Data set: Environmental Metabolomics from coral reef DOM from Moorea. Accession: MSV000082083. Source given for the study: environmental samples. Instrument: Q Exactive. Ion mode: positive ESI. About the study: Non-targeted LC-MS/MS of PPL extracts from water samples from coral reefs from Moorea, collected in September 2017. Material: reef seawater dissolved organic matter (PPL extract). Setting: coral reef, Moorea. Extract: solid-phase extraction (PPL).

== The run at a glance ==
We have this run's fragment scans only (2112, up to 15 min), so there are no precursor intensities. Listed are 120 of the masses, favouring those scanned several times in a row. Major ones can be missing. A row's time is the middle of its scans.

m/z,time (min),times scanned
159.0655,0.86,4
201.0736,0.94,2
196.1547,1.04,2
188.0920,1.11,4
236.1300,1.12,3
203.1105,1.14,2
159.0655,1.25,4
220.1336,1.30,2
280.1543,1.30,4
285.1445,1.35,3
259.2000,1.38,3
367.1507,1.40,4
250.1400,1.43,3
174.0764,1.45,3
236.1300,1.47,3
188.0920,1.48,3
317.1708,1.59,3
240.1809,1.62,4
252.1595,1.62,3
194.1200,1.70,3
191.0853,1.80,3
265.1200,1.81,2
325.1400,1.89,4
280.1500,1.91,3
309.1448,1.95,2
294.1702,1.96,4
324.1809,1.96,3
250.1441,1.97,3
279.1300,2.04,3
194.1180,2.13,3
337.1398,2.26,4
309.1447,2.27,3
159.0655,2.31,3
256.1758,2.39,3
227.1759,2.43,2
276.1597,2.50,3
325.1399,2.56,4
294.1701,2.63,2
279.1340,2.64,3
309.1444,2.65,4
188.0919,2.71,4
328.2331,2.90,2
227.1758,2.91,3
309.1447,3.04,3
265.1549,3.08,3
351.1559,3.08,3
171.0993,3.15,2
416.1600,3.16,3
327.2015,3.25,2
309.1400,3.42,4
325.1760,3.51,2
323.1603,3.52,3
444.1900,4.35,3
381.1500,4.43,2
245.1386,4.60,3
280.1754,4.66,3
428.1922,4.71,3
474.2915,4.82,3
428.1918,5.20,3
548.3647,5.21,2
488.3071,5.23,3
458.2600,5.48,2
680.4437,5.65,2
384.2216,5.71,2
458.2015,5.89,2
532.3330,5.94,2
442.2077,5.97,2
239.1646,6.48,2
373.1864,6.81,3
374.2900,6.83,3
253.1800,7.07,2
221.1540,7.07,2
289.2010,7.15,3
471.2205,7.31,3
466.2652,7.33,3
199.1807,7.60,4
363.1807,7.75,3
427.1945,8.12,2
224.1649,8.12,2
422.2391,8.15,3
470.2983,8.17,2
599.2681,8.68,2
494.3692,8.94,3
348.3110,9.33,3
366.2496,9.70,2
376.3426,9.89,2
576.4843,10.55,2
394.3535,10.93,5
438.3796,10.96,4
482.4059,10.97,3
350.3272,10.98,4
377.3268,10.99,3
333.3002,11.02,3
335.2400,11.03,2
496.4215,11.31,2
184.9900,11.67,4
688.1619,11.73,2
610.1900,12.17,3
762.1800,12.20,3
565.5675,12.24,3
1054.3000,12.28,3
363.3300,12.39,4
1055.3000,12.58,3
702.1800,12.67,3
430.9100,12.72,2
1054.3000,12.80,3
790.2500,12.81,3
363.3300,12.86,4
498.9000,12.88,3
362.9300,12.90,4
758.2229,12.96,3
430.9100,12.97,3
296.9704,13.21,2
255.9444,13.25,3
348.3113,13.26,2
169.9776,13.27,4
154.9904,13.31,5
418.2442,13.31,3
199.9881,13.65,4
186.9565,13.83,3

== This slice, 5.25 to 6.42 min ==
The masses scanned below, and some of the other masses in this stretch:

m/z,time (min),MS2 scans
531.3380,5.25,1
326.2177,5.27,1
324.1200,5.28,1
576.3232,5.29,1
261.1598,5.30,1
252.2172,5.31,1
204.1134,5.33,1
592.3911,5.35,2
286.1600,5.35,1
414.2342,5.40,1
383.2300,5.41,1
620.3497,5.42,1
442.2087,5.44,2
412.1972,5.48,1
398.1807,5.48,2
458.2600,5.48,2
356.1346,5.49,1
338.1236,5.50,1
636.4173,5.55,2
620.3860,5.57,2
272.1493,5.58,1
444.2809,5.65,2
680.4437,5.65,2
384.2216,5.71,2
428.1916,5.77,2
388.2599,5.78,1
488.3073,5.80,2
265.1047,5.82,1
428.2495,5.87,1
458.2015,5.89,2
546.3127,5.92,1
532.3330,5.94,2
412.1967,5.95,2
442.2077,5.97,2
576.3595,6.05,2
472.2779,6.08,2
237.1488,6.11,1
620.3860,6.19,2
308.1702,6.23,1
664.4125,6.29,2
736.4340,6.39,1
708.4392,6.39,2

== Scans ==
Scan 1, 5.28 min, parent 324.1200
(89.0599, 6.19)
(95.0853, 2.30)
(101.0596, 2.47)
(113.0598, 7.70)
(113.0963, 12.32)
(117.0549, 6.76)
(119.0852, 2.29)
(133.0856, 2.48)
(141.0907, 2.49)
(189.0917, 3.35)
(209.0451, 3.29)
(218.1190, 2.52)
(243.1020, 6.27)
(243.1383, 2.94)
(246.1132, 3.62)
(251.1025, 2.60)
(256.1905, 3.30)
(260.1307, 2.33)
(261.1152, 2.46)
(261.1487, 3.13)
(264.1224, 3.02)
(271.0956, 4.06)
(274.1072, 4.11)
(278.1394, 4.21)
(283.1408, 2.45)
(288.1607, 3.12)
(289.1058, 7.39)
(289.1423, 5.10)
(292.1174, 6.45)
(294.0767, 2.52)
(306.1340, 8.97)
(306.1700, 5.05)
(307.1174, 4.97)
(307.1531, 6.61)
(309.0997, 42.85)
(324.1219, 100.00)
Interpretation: Small ions: 119.0852 C9H11+, 117.0549 C5H9O3+, 113.0963 C7H13O+, 113.0598 C6H9O2+, 101.0596 C5H9O2+, 95.0853 C7H11+, 89.0599 C4H9O2+.

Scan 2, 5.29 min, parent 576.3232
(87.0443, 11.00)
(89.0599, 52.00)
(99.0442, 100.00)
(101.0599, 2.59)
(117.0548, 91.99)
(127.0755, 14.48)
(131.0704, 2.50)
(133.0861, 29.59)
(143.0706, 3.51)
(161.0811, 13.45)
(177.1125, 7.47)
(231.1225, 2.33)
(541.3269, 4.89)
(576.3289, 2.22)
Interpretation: Likely formula C24H46O14 ([M+NH4]+, ion C24H50NO14+). (p = 0.78).
Fragment ions:
- 576.3289 C24H50NO14+ (precursor)
- 177.1125 C8H17O4+
- 161.0811 C7H13O4+
- 133.0861 C6H13O3+
- 127.0755 C7H11O2+
- 117.0548 C5H9O3+
- 99.0442 C5H7O2+
- 89.0599 C4H9O2+
- 87.0443 C4H7O2+
Possible structures for C24H46O14 [M+NH4]+ (probability):
- O=C(O)CCOCCOCCOCCOCCOCCOCCOCCOCCOCCOCCC(=O)O (0.37)
- something else (0.63)

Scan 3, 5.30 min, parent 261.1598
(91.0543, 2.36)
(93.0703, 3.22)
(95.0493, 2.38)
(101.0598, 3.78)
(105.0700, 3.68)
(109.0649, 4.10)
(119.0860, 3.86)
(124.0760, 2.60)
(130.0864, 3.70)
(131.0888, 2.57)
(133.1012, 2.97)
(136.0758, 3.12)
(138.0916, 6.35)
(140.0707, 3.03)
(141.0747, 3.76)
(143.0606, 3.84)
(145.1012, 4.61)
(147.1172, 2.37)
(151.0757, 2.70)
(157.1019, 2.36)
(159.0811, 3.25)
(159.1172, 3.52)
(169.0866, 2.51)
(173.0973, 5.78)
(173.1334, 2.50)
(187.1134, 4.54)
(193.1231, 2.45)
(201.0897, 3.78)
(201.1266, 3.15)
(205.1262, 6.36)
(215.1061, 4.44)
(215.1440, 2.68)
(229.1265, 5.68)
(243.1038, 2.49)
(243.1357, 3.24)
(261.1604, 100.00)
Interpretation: Tentative composition C15H21N2O2+. Another ion of the same compound would help confirm this. (p = 0.80).
Fragment ions:
- 261.1604 C15H21N2O2+ (precursor)
- 215.1061 C14H15O2+
- 193.1231 C12H17O2+
- 173.1334 C13H17+
- 173.0973 C12H13O+
- 159.1172 C12H15+
- 159.0811 C11H11O+
- 157.1019 C12H13+
- 151.0757 C9H11O2+
- 147.1172 C11H15+
- 145.1012 C11H13+
- 143.0606 C9H7N2+
- 140.0707 C7H10NO2+
- 138.0916 C8H12NO+
- 136.0758 C8H10NO+
- 133.1012 C10H13+
- 130.0864 C6H12NO2+
- 124.0760 C7H10NO+
- 119.0860 C9H11+
- 109.0649 C7H9O+
- 105.0700 C8H9+
- 101.0598 C5H9O2+
- 95.0493 C6H7O+
- 93.0703 C7H9+
- 91.0543 C7H7+

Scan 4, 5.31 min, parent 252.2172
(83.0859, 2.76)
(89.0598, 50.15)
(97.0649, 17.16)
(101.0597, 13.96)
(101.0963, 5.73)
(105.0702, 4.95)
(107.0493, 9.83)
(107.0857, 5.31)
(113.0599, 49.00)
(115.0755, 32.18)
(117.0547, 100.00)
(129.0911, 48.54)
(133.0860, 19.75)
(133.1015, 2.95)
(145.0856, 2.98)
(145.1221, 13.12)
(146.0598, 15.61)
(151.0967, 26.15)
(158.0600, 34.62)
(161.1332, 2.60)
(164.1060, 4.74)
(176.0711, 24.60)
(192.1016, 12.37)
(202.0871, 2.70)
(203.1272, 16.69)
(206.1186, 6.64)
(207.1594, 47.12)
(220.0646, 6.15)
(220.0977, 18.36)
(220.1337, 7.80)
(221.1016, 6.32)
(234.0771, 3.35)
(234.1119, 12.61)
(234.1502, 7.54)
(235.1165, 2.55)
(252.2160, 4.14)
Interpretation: Likely formula C12H26O4 ([M+NH4]+, ion C12H30NO4+). This scan alone may not settle the call. (p = 0.89).
Fragment ions:
- 252.2160 C12H30NO4+ (precursor)
- 207.1594 C10H23O4+
- 151.0967 C6H15O4+
- 133.0860 C6H13O3+
- 129.0911 C7H13O2+
- 117.0547 C5H9O3+
- 115.0755 C6H11O2+
- 113.0599 C6H9O2+
- 107.0857 C8H11+
- 105.0702 C8H9+
- 101.0963 C6H13O+
- 101.0597 C5H9O2+
- 97.0649 C6H9O+
- 89.0598 C4H9O2+

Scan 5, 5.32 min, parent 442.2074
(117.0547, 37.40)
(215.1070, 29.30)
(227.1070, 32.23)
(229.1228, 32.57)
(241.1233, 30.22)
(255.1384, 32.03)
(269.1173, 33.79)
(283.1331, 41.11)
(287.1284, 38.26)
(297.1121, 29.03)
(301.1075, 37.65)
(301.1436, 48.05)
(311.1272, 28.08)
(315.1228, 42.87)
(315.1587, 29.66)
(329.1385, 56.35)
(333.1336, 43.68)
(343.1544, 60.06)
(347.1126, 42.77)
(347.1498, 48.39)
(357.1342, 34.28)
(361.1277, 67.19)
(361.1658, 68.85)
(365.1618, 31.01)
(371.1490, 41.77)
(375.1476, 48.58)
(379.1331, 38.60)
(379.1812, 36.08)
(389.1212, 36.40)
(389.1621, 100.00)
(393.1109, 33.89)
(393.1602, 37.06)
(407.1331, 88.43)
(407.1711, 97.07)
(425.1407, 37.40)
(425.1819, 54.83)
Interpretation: Likely formula C21H28O9 ([M+NH4]+, ion C21H32NO9+). (p = 0.97).
Fragment ions:
- 425.1819 C21H29O9+
- 407.1711 C21H27O8+
- 371.1490 C21H23O6+
- 361.1658 C20H25O6+
- 361.1277 C19H21O7+
- 357.1342 C20H21O6+
- 347.1498 C19H23O6+
- 347.1126 C18H19O7+
- 343.1544 C20H23O5+
- 333.1336 C18H21O6+
- 329.1385 C19H21O5+
- 315.1587 C19H23O4+
- 315.1228 C18H19O5+
- 301.1436 C18H21O4+
- 297.1121 C18H17O4+
- 283.1331 C18H19O3+
- 241.1233 C16H17O2+
- 229.1228 C15H17O2+
- 227.1070 C15H15O2+
- 215.1070 C14H15O2+
- 117.0547 C5H9O3+

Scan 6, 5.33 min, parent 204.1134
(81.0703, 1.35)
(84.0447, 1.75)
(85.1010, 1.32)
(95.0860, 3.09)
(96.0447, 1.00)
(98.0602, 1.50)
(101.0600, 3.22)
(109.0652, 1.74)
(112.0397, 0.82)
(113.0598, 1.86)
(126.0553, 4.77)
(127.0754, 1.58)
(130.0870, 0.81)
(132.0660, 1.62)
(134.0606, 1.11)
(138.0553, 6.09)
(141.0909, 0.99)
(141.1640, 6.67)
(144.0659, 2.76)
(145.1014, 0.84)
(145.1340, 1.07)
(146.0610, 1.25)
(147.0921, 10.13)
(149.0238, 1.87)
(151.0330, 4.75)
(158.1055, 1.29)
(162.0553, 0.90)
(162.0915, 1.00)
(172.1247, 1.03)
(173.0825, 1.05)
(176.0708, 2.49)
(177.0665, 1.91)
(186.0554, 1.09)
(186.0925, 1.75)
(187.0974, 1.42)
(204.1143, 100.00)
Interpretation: Tentative composition C11H14N3O+.

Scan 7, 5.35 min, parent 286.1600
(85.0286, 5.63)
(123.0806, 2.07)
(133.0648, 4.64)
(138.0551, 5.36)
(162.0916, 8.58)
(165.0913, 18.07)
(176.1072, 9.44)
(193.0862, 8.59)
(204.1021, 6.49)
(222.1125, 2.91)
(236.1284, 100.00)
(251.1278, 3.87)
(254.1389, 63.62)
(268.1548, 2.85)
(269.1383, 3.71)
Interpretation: Small ions: 165.0913 C10H13O2+, 138.0551 C7H8NO2+, 85.0286 C4H5O2+.

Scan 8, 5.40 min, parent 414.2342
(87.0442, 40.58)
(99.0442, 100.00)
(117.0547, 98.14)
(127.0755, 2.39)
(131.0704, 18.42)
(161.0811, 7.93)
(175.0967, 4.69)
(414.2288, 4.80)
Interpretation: Likely formula C17H32O10 ([M+NH4]+, ion C17H36NO10+). (p = 0.98). Likely class: Carboxylic acids and derivatives.
Fragment ions:
- 175.0967 C8H15O4+
- 161.0811 C7H13O4+
- 131.0704 C6H11O3+
- 117.0547 C5H9O3+
- 99.0442 C5H7O2+
- 87.0442 C4H7O2+
Possible structures for C17H32O10 [M+NH4]+ (probability):
- COC(=O)CCOCCOCCOCCOCCOCCOCCC(=O)O (0.22)
- COC(=O)CCOCCOCCOCCOCCOCCOCC(=O)OC (0.10)
- something else (0.68)

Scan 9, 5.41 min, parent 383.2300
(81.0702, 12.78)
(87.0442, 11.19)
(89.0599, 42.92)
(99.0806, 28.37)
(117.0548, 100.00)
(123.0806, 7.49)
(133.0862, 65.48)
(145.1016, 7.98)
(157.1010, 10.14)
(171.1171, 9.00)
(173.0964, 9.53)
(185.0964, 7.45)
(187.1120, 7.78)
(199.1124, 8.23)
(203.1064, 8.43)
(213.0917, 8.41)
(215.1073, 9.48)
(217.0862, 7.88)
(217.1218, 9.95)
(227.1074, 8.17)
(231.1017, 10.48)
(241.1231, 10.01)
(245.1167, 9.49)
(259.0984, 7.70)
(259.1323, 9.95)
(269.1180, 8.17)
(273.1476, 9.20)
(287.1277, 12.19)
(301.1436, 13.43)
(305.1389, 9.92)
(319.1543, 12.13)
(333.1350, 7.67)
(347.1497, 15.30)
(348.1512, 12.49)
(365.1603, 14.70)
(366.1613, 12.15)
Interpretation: Small ions: 171.1171 C13H15+, 157.1010 C12H13+, 145.1016 C11H13+, 133.0862 C6H13O3+, 123.0806 C8H11O+, 117.0548 C5H9O3+, 99.0806 C6H11O+, 89.0599 C4H9O2+, 87.0442 C4H7O2+, 81.0702 C6H9+. Commonly read as 133.0862 (polyethylene glycol unit), 89.0599 (polyethylene glycol unit), though other structures fit.

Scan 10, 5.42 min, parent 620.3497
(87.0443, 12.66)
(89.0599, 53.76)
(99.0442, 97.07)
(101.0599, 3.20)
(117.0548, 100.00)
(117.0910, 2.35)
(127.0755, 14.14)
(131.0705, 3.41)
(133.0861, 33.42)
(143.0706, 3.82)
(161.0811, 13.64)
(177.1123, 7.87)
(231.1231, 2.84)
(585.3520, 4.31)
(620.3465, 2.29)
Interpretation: Likely formula C26H50O15 ([M+NH4]+, ion C26H54NO15+). (p = 0.98). Likely class: Carboxylic acids and derivatives.
Fragment ions:
- 620.3465 C26H54NO15+ (precursor)
- 177.1123 C8H17O4+
- 161.0811 C7H13O4+
- 133.0861 C6H13O3+
- 127.0755 C7H11O2+
- 117.0548 C5H9O3+
- 99.0442 C5H7O2+
- 89.0599 C4H9O2+
- 87.0443 C4H7O2+
Possible structures for C26H50O15 [M+NH4]+ (probability):
- O=C(O)CCOCCOCCOCCOCCOCCOCCOCCOCCOCCOCCOCCC(=O)O (0.46)
- COC(=O)COCCOCCOCCOCCOCCOCCOCCOCCOCCOCCOCC(=O)OC (0.03)
- something else (0.51)

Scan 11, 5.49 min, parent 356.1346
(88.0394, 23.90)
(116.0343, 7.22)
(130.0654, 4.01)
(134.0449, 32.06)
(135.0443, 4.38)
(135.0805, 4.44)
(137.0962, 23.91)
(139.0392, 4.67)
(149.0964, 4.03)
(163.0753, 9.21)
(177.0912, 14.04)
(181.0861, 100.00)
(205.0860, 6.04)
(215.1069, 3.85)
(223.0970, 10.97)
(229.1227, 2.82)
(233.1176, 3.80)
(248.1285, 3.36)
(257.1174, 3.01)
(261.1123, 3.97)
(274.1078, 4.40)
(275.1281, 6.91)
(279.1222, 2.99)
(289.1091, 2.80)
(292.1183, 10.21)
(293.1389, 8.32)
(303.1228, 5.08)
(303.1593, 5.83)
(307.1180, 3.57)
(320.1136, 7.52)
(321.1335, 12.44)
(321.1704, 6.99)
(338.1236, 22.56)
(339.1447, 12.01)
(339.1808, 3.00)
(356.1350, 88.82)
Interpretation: The ion is C16H22NO8+. (p = 0.98).
Fragment ions:
- 356.1350 C16H22NO8+ (precursor)
- 338.1236 C16H20NO7+
- 320.1136 C16H18NO6+
- 292.1183 C15H18NO5+
- 274.1078 C15H16NO4+
- 223.0970 C12H15O4+
- 205.0860 C12H13O3+
- 181.0861 C10H13O3+
- 177.0912 C11H13O2+
- 163.0753 C10H11O2+
- 149.0964 C10H13O+
- 139.0392 C7H7O3+
- 137.0962 C9H13O+
- 135.0805 C9H11O+
- 135.0443 C8H7O2+
- 134.0449 C4H8NO4+
- 130.0654 C9H8N+
- 116.0343 C4H6NO3+
- 88.0394 C3H6NO2+

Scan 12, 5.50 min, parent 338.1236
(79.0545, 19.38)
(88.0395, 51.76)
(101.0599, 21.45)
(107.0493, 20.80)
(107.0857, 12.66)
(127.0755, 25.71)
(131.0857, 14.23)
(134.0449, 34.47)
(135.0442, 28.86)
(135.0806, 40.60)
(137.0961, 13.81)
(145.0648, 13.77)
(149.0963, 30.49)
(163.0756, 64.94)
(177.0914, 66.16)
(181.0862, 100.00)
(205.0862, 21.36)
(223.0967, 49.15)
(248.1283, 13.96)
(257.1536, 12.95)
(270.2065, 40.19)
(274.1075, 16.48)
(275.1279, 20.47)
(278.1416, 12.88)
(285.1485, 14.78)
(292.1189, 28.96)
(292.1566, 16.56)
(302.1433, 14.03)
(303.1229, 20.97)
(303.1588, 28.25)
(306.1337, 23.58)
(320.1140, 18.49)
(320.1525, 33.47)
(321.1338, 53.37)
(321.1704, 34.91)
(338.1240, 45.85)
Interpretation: Likely formula C16H19NO7 ([M+H]+, ion C16H20NO7+). (p = 0.71).
Fragment ions:
- 338.1240 C16H20NO7+ (precursor)
- 320.1140 C16H18NO6+
- 292.1189 C15H18NO5+
- 274.1075 C15H16NO4+
- 248.1283 C14H18NO3+
- 223.0967 C12H15O4+
- 205.0862 C12H13O3+
- 181.0862 C10H13O3+
- 177.0914 C11H13O2+
- 163.0756 C10H11O2+
- 149.0963 C10H13O+
- 145.0648 C10H9O+
- 137.0961 C9H13O+
- 135.0806 C9H11O+
- 135.0442 C8H7O2+
- 134.0449 C4H8NO4+
- 131.0857 C10H11+
- 127.0755 C7H11O2+
- 107.0857 C8H11+
- 107.0493 C7H7O+
- 101.0599 C5H9O2+
- 88.0395 C3H6NO2+
- 79.0545 C6H7+

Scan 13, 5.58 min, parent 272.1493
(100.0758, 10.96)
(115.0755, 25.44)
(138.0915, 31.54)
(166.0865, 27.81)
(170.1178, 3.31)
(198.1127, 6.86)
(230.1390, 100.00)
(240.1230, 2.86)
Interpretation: The ion is C13H22NO5+. (p = 0.94).
Fragment ions:
- 230.1390 C11H20NO4+
- 198.1127 C10H16NO3+
- 166.0865 C9H12NO2+
- 138.0915 C8H12NO+
- 115.0755 C6H11O2+
- 100.0758 C5H10NO+

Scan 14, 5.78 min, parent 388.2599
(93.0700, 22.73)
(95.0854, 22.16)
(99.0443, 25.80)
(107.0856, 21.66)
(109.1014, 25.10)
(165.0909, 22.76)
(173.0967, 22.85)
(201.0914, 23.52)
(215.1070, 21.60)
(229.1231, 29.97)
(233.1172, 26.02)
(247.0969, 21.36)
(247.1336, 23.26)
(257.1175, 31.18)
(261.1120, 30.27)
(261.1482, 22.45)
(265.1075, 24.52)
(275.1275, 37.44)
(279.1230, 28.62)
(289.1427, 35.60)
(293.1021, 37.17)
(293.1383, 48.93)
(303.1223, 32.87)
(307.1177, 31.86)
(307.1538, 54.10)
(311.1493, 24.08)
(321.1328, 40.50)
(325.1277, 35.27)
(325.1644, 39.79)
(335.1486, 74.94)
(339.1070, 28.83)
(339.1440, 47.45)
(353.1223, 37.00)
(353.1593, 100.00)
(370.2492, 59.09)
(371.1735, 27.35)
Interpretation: Mass differences fit H2O to 370.2492. Small ions: 109.1014 C8H13+, 107.0856 C8H11+, 99.0443 C5H7O2+, 95.0854 C7H11+, 93.0700 C7H9+.

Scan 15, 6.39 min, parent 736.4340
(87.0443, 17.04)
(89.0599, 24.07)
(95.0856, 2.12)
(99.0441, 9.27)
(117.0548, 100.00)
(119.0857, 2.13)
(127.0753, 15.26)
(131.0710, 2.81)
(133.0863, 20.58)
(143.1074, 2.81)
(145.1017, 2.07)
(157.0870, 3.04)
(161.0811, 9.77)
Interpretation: Likely formula C32H62O17 ([M+NH4]+, ion C32H66NO17+). (p = 0.94).
Fragment ions:
- 161.0811 C7H13O4+
- 133.0863 C6H13O3+
- 127.0753 C7H11O2+
- 117.0548 C5H9O3+
- 99.0441 C5H7O2+
- 89.0599 C4H9O2+
- 87.0443 C4H7O2+
Possible structures for C32H62O17 [M+NH4]+ (probability):
- CCOC(=O)CCOCCOCCOCCOCCOCCOCCOCCOCCOCCOCCOCCOCCOCC(=O)OC (0.20)
- COC(=O)CCOCCOCCOCCOCCOCCOCCOCCOCCOCCOCCOCCOCCOCCC(=O)OC (0.19)
- CCOC(=O)CCOCCOCCOCCOCCOCCOCCOCCOCCOCCOCCOCCOCCOCCC(=O)O (0.04)
- something else (0.57)

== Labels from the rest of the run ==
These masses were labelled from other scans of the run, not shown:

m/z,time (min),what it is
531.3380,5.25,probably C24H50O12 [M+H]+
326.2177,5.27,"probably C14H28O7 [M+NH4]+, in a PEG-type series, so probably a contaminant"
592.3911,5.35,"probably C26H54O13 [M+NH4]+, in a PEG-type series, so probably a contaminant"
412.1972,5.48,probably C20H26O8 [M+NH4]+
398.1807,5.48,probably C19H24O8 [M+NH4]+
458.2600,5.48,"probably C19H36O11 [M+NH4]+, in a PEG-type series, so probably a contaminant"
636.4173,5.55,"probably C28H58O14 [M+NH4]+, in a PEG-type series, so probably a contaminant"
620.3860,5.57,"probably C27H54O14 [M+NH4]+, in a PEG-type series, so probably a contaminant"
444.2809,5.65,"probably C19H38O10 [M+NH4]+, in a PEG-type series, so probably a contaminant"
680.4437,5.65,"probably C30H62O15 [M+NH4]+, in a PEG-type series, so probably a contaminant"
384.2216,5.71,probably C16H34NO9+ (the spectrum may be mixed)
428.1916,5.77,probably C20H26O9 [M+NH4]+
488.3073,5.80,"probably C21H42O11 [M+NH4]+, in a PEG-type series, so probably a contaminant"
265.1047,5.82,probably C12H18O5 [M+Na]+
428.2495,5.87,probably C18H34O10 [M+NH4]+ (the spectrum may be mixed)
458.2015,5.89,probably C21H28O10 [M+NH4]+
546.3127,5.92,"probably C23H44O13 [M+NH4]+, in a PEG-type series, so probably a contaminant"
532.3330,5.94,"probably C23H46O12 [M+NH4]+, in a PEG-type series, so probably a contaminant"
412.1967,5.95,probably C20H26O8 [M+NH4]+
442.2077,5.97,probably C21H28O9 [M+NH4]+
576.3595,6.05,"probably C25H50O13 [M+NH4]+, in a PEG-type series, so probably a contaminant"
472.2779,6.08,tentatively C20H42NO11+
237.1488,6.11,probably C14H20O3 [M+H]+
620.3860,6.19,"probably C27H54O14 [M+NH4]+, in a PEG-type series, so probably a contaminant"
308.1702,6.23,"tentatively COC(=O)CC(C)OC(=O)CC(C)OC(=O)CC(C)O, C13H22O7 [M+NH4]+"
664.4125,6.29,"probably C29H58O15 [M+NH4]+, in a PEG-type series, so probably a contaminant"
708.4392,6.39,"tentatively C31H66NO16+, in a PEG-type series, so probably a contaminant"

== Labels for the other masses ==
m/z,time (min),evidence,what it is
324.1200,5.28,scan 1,unknown
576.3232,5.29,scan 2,"probably C24H46O14 [M+NH4]+, in a PEG-type series, so probably a contaminant"
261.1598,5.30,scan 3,tentatively C15H21N2O2+
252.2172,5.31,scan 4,probably C12H26O4 [M+NH4]+
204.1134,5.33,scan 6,tentatively C11H14N3O+
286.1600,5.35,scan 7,unknown
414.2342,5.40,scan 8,"probably C17H32O10 [M+NH4]+, in a PEG-type series, so probably a contaminant"
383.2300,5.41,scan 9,unknown
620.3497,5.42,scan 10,"probably C26H50O15 [M+NH4]+, in a PEG-type series, so probably a contaminant"
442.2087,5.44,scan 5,probably C21H28O9 [M+NH4]+
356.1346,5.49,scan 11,C16H22NO8+
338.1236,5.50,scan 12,probably C16H19NO7 [M+H]+
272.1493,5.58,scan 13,C13H22NO5+
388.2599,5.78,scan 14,unknown
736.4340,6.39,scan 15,probably C32H62O17 [M+NH4]+